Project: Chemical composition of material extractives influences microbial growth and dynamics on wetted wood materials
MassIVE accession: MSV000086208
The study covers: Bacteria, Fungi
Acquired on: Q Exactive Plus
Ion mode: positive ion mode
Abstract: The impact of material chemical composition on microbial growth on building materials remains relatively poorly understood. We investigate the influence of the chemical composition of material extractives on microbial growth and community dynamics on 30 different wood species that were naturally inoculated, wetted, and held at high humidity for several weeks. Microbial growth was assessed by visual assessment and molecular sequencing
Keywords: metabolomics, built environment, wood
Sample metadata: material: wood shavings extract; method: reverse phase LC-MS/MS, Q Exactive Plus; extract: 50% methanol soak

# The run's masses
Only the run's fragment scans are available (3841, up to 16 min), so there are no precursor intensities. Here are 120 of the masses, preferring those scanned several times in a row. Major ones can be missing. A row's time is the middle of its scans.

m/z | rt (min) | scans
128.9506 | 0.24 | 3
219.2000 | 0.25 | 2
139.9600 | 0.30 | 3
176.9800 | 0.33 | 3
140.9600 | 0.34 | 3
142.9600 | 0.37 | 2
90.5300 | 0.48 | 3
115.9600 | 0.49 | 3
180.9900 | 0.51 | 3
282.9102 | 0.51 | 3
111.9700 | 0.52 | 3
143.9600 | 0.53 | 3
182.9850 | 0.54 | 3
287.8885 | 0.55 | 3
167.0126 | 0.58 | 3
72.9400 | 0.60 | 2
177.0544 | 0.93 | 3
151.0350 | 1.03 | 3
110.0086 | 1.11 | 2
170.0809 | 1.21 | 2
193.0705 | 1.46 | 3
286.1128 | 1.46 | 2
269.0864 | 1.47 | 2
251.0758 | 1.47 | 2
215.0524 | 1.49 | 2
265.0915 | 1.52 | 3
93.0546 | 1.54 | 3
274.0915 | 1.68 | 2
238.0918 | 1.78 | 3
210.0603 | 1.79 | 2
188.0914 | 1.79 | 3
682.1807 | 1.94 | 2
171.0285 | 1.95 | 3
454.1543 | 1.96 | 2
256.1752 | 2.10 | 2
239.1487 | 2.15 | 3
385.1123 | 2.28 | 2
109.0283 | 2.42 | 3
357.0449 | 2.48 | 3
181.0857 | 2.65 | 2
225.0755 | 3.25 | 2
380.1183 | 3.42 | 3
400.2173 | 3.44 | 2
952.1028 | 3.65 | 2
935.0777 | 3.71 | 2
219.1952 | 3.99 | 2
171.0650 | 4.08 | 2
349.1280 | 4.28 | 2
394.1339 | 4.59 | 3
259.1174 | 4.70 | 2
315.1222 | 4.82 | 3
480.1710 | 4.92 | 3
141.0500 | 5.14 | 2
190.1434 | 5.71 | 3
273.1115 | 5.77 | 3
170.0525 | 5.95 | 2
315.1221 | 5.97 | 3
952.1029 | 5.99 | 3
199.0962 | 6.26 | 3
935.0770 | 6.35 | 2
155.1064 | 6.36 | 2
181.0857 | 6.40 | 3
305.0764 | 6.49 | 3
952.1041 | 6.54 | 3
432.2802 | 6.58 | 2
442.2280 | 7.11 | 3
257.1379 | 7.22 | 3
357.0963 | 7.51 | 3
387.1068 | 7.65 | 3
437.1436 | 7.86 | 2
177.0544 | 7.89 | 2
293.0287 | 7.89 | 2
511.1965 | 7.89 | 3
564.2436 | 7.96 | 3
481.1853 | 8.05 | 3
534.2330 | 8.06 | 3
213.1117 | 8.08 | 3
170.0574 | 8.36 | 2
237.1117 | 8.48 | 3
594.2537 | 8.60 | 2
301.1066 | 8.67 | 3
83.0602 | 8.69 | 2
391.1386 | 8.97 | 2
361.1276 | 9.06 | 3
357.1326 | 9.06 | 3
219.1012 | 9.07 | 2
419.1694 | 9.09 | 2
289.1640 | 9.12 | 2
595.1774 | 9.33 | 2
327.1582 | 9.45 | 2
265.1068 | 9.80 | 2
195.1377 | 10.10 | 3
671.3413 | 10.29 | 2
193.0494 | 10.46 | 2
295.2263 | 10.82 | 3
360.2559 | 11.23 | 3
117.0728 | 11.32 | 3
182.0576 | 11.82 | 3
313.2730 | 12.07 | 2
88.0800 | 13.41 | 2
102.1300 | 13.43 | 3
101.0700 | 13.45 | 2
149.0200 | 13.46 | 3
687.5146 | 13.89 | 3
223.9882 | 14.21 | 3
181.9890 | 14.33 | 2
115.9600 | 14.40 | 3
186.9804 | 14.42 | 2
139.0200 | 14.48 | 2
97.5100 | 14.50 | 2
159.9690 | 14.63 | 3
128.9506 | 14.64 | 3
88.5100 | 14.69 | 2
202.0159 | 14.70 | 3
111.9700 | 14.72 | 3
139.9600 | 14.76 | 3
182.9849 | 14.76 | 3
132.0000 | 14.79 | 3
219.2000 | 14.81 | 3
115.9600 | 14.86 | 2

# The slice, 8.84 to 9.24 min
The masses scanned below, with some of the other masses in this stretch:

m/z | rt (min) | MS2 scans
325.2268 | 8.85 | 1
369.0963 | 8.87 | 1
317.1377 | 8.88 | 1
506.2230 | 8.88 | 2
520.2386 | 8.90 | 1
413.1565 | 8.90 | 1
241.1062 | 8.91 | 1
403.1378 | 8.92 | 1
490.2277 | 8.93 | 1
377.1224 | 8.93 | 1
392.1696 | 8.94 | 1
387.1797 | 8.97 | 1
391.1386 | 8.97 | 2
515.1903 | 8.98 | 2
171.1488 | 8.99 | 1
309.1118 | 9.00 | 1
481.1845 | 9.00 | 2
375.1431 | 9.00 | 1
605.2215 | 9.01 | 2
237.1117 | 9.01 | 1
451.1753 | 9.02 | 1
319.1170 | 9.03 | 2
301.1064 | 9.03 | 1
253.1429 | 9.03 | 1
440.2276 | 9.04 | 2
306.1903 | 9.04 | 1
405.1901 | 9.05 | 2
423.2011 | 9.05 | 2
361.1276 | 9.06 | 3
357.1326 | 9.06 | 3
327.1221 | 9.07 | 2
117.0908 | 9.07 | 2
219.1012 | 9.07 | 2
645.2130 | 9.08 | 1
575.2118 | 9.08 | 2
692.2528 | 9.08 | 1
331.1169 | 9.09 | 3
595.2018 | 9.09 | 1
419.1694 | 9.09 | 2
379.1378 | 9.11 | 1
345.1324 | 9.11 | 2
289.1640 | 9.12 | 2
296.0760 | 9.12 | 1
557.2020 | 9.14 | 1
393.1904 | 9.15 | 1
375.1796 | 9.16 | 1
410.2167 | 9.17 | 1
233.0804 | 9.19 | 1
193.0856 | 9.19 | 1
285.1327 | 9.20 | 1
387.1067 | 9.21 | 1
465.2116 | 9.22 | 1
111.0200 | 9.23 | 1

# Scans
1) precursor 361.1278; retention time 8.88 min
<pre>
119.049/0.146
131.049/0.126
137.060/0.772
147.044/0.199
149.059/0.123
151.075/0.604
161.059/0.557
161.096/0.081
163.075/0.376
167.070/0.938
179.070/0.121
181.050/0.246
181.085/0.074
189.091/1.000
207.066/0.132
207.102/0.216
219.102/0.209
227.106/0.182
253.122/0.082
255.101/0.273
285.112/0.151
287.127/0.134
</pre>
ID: Fragments: 189.091 C12H13O2+, 167.070 C9H11O3+, 137.060 C8H9O2+. The ion is C19H21O7+. (p = 0.99)

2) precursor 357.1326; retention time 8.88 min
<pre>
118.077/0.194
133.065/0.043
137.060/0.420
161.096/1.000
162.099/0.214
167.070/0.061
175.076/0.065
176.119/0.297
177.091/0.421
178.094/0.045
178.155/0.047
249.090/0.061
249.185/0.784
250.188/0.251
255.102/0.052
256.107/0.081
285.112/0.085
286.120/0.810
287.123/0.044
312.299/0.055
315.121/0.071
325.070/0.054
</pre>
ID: Fragments: 177.091 C11H13O2+, 161.096 C11H13O+. Ion C20H21O6+, likely [M+H]+ of C20H20O6; structure open. (p = 0.78).
Chance of each structure:
Conidendrin, COc1cc(C2c3cc(O)c(OC)cc3CC3C(=O)OCC32)ccc1O as [M+H]+ (37%)
Acutissimalignan b, COc1cc(C=C2C(=O)OCC2Cc2ccc(O)c(OC)c2)ccc1O as [M+H]+ (6%)
Hydroxymatairesinol, COc1cc(CC2C(=O)OCC2C(O)c2ccc(O)c(OC)c2)ccc1O as [M+H-H2O]+ (5%)
Pluviatolide, COc1cc(CC2C(=O)OCC2Cc2ccc3c(c2)OCO3)ccc1O as [M+H]+ (4%)
Balanophonin, COc1cc(C2Oc3c(OC)cc(C=CC=O)cc3C2CO)ccc1O as [M+H]+ (3%)
something else (45%)

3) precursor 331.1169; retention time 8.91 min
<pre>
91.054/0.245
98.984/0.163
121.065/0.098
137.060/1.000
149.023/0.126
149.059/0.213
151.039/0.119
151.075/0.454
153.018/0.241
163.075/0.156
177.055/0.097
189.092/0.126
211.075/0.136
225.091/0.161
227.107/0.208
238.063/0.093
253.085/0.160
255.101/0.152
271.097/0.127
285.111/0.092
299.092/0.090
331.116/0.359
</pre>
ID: Best ion formula, uncertain: C18H19O6+. (p = 0.81)

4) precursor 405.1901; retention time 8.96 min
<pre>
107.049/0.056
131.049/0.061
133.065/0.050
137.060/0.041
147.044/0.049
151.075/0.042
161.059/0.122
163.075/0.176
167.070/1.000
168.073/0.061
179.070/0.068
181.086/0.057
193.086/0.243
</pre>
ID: Fragment formulas: 193.086 C11H13O3+, 179.070 C10H11O3+, 167.070 C9H11O3+, 163.075 C10H11O2+, 161.059 C10H9O2+, 131.049 C9H7O+. The ion is C22H29O7+. (p = 1.00)

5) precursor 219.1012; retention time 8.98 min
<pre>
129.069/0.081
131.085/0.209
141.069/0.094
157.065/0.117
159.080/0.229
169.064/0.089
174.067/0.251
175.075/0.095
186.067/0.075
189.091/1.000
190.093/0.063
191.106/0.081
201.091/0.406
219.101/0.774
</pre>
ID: Assigned ions: 201.091 C13H13O2+, 189.091 C12H13O2+, 159.080 C11H11O+. The ion is C13H15O3+. May be an in-source fragment. (p = 1.00)

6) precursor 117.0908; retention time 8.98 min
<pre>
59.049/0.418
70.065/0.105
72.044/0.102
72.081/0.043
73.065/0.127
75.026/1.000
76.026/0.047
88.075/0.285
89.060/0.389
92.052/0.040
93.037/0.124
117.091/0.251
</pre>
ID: Losses from the precursor: C2H4 to 89.060. Small ions: 89.060 C4H9O2+, 88.075 C4H10NO+, 72.044 C3H6NO+, 70.065 C4H8N+, 59.049 C3H7O+. Possible markers: 89.060 (polyethylene glycol unit).

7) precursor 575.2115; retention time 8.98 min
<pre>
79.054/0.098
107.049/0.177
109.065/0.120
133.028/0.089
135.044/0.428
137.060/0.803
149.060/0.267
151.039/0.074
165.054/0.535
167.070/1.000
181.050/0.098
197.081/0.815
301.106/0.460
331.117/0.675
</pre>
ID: Peaks explained: 197.081 C10H13O4+, 167.070 C9H11O3+, 137.060 C8H9O2+. Ion C29H35O12+, likely [M+H]+ of C29H34O12; structure open. (p = 0.92)

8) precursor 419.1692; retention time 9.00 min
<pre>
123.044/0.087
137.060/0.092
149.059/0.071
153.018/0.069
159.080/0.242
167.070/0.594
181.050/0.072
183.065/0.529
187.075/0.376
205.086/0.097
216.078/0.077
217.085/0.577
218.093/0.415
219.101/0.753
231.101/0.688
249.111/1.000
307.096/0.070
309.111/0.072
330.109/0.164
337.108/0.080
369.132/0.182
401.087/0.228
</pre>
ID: Peaks explained: 249.111 C14H17O4+, 231.101 C14H15O3+, 219.101 C13H15O3+, 167.070 C9H11O3+. Ion C22H27O8+, likely [M+H]+ of C22H26O8; structure open. (p = 0.78).
Chance of each structure for C22H26O8 [M+H]+:
syringaresinol, COc1cc(C2OCC3C(c4cc(OC)c(O)c(OC)c4)OCC23)cc(OC)c1O (8%)
COc1cc2c(c(OC)c1O)C1c3c(cc(OC)c(O)c3OC)OCC(C2)C1CO (6%)
something else (86%)

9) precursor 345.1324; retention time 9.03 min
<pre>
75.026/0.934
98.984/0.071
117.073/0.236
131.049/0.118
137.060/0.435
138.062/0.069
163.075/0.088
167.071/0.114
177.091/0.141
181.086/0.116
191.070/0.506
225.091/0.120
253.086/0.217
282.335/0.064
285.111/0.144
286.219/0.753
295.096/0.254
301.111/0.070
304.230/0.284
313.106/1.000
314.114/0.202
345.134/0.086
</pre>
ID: Assigned product ions: 313.106 C18H17O5+, 295.096 C18H15O4+, 285.111 C17H17O4+, 253.086 C16H13O3+, 191.070 C11H11O3+, 137.060 C8H9O2+. Best ion formula, uncertain: C19H21O6+. (p = 0.75)

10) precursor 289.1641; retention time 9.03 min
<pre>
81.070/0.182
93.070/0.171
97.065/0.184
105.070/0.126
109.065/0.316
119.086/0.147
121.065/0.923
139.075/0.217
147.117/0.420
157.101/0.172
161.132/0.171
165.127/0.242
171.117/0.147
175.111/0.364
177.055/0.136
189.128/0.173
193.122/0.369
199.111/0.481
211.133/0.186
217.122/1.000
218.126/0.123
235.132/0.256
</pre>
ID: Peaks explained: 217.122 C14H17O2+, 199.111 C14H15O+, 121.065 C8H9O+. Ion C14H25O6+, likely [M+H]+ of C14H24O6; structure open. (p = 0.97).
Chance of each structure for C14H24O6 [M+H]+:
3,10-dihydroxy-4,9-dimethyldodec-6-enedioic acid, CC(CC=CCC(C)C(O)CC(=O)O)C(O)CC(=O)O (30%)
something else (70%)

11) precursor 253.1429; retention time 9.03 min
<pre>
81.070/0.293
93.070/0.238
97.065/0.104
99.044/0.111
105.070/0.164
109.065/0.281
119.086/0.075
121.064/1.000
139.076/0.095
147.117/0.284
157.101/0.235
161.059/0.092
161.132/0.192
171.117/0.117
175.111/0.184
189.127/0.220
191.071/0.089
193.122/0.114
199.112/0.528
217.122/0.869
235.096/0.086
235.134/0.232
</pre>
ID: Peaks explained: 217.122 C14H17O2+, 121.064 C8H9O+. The ion is C14H21O4+. (p = 1.00)

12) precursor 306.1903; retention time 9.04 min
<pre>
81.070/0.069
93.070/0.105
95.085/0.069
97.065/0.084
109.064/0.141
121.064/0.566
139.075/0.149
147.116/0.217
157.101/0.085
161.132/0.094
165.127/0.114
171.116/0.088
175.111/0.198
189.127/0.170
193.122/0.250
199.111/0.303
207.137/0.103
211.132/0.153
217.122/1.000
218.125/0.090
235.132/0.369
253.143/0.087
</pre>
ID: Elutes with scan 10, and the two masses fit one molecule, C14H24O6, as [M+H]+ there and [M+NH4]+ here. So this ion is probably C14H28NO6+.
Chance of each structure for C14H24O6 [M+NH4]+:
3,10-dihydroxy-4,9-dimethyldodec-6-enedioic acid, CC(CC=CCC(C)C(O)CC(=O)O)C(O)CC(=O)O (29%)
something else (71%)

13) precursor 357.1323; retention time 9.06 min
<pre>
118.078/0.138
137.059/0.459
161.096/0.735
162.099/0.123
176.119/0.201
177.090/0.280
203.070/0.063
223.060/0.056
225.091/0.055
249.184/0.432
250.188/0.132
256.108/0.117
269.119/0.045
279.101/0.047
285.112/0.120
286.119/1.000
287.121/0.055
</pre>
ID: Ion C20H21O6+, likely [M+H]+ of C20H20O6; structure open. (p = 0.78).
Chance of each structure:
Conidendrin, COc1cc(C2c3cc(O)c(OC)cc3CC3C(=O)OCC32)ccc1O as [M+H]+ (37%)
Acutissimalignan b, COc1cc(C=C2C(=O)OCC2Cc2ccc(O)c(OC)c2)ccc1O as [M+H]+ (6%)
Hydroxymatairesinol, COc1cc(CC2C(=O)OCC2C(O)c2ccc(O)c(OC)c2)ccc1O as [M+H-H2O]+ (5%)
Pluviatolide, COc1cc(CC2C(=O)OCC2Cc2ccc3c(c2)OCO3)ccc1O as [M+H]+ (4%)
Balanophonin, COc1cc(C2Oc3c(OC)cc(C=CC=O)cc3C2CO)ccc1O as [M+H]+ (3%)
something else (45%)

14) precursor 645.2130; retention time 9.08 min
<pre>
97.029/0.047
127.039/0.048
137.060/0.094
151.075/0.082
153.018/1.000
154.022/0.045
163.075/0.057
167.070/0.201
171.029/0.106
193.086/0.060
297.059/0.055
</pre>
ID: Assigned ions: 193.086 C11H13O3+, 171.029 C7H7O5+, 167.070 C9H11O3+, 153.018 C7H5O4+, 151.075 C9H11O2+, 137.060 C8H9O2+. Best ion formula, uncertain: C32H37O14+. (p = 0.78)

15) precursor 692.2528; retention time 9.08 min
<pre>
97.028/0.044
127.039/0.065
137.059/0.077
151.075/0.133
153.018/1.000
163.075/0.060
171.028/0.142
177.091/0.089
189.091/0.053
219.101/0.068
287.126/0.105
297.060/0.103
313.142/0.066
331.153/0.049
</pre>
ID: Peaks explained: 171.028 C7H7O5+, 153.018 C7H5O4+, 151.075 C9H11O2+. Ion C33H42NO15+, likely [M+NH4]+ of C33H38O15; structure open. (p = 0.99) Class: 2-arylbenzofuran flavonoids.

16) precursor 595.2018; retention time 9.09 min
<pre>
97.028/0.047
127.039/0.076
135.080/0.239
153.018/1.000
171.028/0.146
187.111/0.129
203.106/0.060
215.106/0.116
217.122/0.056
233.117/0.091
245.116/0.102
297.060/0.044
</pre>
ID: The ion is C28H35O14+. (p = 0.99)

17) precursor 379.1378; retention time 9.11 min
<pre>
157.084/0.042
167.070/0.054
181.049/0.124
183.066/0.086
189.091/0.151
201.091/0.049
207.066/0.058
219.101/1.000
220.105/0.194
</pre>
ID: Fragment formulas: 219.101 C13H15O3+, 189.091 C12H13O2+. Best ion formula, uncertain: C19H23O8+. (p = 0.58)

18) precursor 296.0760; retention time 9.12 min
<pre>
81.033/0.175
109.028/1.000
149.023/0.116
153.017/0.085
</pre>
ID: Assigned ions: 153.017 C7H5O4+, 149.023 C8H5O3+, 109.028 C6H5O2+, 81.033 C5H5O+. Ion C13H14NO7+, likely [M+NH4]+ of C13H10O7; structure open. (p = 0.87).
Chance of each structure for C13H10O7 [M+NH4]+:
(5-formylfuran-2-yl)methyl 3,4,5-trihydroxybenzoate, O=Cc1ccc(COC(=O)c2cc(O)c(O)c(O)c2)o1 (50%)
something else (50%)

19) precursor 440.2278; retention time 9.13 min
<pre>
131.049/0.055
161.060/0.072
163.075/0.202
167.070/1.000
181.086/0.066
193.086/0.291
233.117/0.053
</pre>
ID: Peaks explained: 193.086 C11H13O3+, 167.070 C9H11O3+, 163.075 C10H11O2+. Tentatively 5,5'-Dimethoxysecoisolariciresinol, COc1cc(CC(CO)C(CO)Cc2cc(OC)c(O)c(OC)c2)cc(OC)c1O (C22H30O8, [M+NH4]+). (p = 0.54). Class: Dibenzylbutane lignans.
Chance of each structure for C22H30O8 [M+NH4]+:
5,5'-Dimethoxysecoisolariciresinol, COc1cc(CC(CO)C(CO)Cc2cc(OC)c(O)c(OC)c2)cc(OC)c1O (54%)
something else (46%)

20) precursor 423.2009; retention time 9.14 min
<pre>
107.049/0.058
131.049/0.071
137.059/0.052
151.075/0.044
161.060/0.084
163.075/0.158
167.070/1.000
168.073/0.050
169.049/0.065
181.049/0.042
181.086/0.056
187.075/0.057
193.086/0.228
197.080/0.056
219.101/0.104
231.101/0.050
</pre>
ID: Appears at about the same time as scan 19, and the two masses fit one molecule, C22H30O8, as [M+NH4]+ there and [M+H]+ here. Assigned ions: 219.101 C13H15O3+, 193.086 C11H13O3+, 167.070 C9H11O3+, 163.075 C10H11O2+, 161.060 C10H9O2+, 131.049 C9H7O+. Tentatively 5,5'-Dimethoxysecoisolariciresinol, COc1cc(CC(CO)C(CO)Cc2cc(OC)c(O)c(OC)c2)cc(OC)c1O (C22H30O8, [M+H]+). (p = 0.54). Class: Dibenzylbutane lignans.
Chance of each structure for C22H30O8 [M+H]+:
5,5'-Dimethoxysecoisolariciresinol, COc1cc(CC(CO)C(CO)Cc2cc(OC)c(O)c(OC)c2)cc(OC)c1O (54%)
COc1cc(CC(O)C(O)CC(O)CCc2cc(OC)c(O)c(OC)c2)ccc1O (4%)
something else (42%)

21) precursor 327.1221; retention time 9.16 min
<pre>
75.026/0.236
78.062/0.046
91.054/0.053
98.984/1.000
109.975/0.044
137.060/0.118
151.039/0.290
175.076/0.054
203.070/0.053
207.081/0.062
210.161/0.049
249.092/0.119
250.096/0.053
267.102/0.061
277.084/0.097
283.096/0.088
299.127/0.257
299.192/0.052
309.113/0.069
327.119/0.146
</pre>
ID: The ion is C19H19O5+. This scan alone may not settle the call.

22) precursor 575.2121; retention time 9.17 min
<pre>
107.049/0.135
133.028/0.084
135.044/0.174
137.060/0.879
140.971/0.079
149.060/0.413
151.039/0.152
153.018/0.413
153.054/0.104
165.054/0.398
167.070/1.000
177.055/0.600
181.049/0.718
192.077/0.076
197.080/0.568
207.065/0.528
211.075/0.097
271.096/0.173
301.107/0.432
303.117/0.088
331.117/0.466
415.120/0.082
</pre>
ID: Peaks explained: 207.065 C11H11O4+, 197.080 C10H13O4+, 181.049 C9H9O4+, 177.055 C10H9O3+, 167.070 C9H11O3+, 137.060 C8H9O2+. Ion C29H35O12+, likely [M+H]+ of C29H34O12; structure open. (p = 0.73)

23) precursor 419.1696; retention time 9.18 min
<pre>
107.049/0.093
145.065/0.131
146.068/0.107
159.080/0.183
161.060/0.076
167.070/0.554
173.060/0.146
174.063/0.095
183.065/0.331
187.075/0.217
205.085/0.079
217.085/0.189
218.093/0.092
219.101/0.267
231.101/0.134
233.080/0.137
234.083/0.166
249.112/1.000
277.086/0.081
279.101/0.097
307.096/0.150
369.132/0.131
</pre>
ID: Assigned ions: 249.112 C14H17O4+, 183.065 C9H11O4+, 167.070 C9H11O3+. Ion C22H27O8+, likely [M+H]+ of C22H26O8; structure open. (p = 0.79).
Chance of each structure for C22H26O8 [M+H]+:
syringaresinol, COc1cc(C2OCC3C(c4cc(OC)c(O)c(OC)c4)OCC23)cc(OC)c1O (8%)
COc1cc2c(c(OC)c1O)C1c3c(cc(OC)c(O)c3OC)OCC(C2)C1CO (6%)
something else (86%)

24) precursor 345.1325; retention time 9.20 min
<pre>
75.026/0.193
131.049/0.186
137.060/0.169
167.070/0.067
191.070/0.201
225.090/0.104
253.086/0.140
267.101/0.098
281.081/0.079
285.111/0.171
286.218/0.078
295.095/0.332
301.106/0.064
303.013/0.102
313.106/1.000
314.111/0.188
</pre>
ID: Assigned ions: 313.106 C18H17O5+, 295.095 C18H15O4+, 191.070 C11H11O3+, 131.049 C9H7O+. The ion is C19H21O6+. (p = 0.99)

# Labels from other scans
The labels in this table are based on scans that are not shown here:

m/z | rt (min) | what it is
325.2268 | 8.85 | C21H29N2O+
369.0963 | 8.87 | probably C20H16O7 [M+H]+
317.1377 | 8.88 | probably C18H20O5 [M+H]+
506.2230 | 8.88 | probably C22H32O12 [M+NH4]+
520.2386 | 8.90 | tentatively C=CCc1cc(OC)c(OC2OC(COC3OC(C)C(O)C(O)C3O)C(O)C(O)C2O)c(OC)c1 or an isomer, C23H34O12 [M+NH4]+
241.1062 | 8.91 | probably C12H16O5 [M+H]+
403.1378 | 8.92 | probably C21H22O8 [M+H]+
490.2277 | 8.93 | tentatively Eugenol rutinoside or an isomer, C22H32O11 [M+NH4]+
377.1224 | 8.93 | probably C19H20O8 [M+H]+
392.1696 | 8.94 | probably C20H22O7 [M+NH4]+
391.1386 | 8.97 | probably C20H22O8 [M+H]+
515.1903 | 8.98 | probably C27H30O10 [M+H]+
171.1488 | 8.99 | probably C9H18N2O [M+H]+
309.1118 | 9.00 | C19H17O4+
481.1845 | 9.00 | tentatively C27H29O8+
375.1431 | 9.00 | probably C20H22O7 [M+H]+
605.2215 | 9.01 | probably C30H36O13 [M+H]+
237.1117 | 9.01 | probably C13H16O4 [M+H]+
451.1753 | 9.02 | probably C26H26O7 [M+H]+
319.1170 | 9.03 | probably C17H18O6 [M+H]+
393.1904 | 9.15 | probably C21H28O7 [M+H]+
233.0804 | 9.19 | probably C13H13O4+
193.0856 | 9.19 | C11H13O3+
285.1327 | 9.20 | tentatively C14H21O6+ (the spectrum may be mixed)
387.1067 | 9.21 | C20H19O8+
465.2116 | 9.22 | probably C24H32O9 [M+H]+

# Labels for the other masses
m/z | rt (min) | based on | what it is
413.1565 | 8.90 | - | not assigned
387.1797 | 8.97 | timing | probably [M+H-2H2O]+ of the molecule that gives 423.2011 (tentatively 5,5'-Dimethoxysecoisolariciresinol)
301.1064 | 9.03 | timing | probably [M+H-H2O]+ of the molecule that gives 319.1170 (C17H18O6)
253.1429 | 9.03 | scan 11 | C14H21O4+
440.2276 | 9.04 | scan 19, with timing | probably [M+NH4]+ of the molecule that gives 423.2011 (tentatively 5,5'-Dimethoxysecoisolariciresinol)
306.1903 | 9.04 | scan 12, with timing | probably [M+NH4]+ of the molecule that gives 289.1640 (C14H24O6)
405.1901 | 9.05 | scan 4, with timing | probably [M+H-H2O]+ of the molecule that gives 423.2011 (tentatively 5,5'-Dimethoxysecoisolariciresinol)
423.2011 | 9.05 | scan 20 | tentatively 5,5'-Dimethoxysecoisolariciresinol, C22H30O8 [M+H]+
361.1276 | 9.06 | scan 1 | C19H21O7+
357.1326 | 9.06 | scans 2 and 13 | probably C20H20O6 [M+H]+
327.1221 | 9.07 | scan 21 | probably C19H19O5+
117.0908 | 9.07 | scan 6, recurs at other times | not assigned (perhaps background, or a peak's tail)
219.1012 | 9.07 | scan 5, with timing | probably [M+H-H2O]+ of the molecule that gives 237.1117 (C13H16O4)
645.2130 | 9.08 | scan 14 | tentatively C32H37O14+
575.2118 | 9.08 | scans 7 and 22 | probably C29H34O12 [M+H]+
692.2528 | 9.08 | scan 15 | probably C33H38O15 [M+NH4]+
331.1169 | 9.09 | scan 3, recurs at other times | tentatively C18H19O6+ (perhaps background, or a peak's tail)
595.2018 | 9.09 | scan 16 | C28H35O14+
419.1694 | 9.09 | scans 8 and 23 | probably C22H26O8 [M+H]+
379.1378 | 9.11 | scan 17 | tentatively C19H23O8+
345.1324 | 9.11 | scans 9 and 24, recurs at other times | tentatively C19H21O6+ (perhaps background, or a peak's tail)
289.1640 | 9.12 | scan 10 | probably C14H24O6 [M+H]+
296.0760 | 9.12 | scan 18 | probably C13H10O7 [M+NH4]+
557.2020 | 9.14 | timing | probably [M+H-H2O]+ of the molecule that gives 575.2118 (C29H34O12)
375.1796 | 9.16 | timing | probably [M+H-H2O]+ of the molecule that gives 393.1904 (C21H28O7)
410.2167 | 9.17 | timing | probably [M+NH4]+ of the molecule that gives 393.1904 (C21H28O7)
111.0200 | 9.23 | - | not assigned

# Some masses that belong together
- At 9.01 min, 2 masses probably come from one molecule, C13H16O4: 237.1117 [M+H]+ and 219.1012 [M+H-H2O]+.
- At 9.03 min, 2 masses probably come from one molecule, C17H18O6: 319.1170 [M+H]+ and 301.1064 [M+H-H2O]+.
- At 9.05 min, 4 masses probably come from one molecule, tentatively 5,5'-Dimethoxysecoisolariciresinol (C22H30O8): 423.2011 [M+H]+, 440.2276 [M+NH4]+, 405.1901 [M+H-H2O]+ and 387.1797 [M+H-2H2O]+.
- At 9.08 min, 2 masses probably come from one molecule, C29H34O12: 575.2118 [M+H]+ and 557.2020 [M+H-H2O]+.
- At 9.12 min, 2 masses probably come from one molecule, C14H24O6: 289.1640 [M+H]+ and 306.1903 [M+NH4]+.
- At 9.15 min, 3 masses probably come from one molecule, C21H28O7: 393.1904 [M+H]+, 410.2167 [M+NH4]+ and 375.1796 [M+H-H2O]+.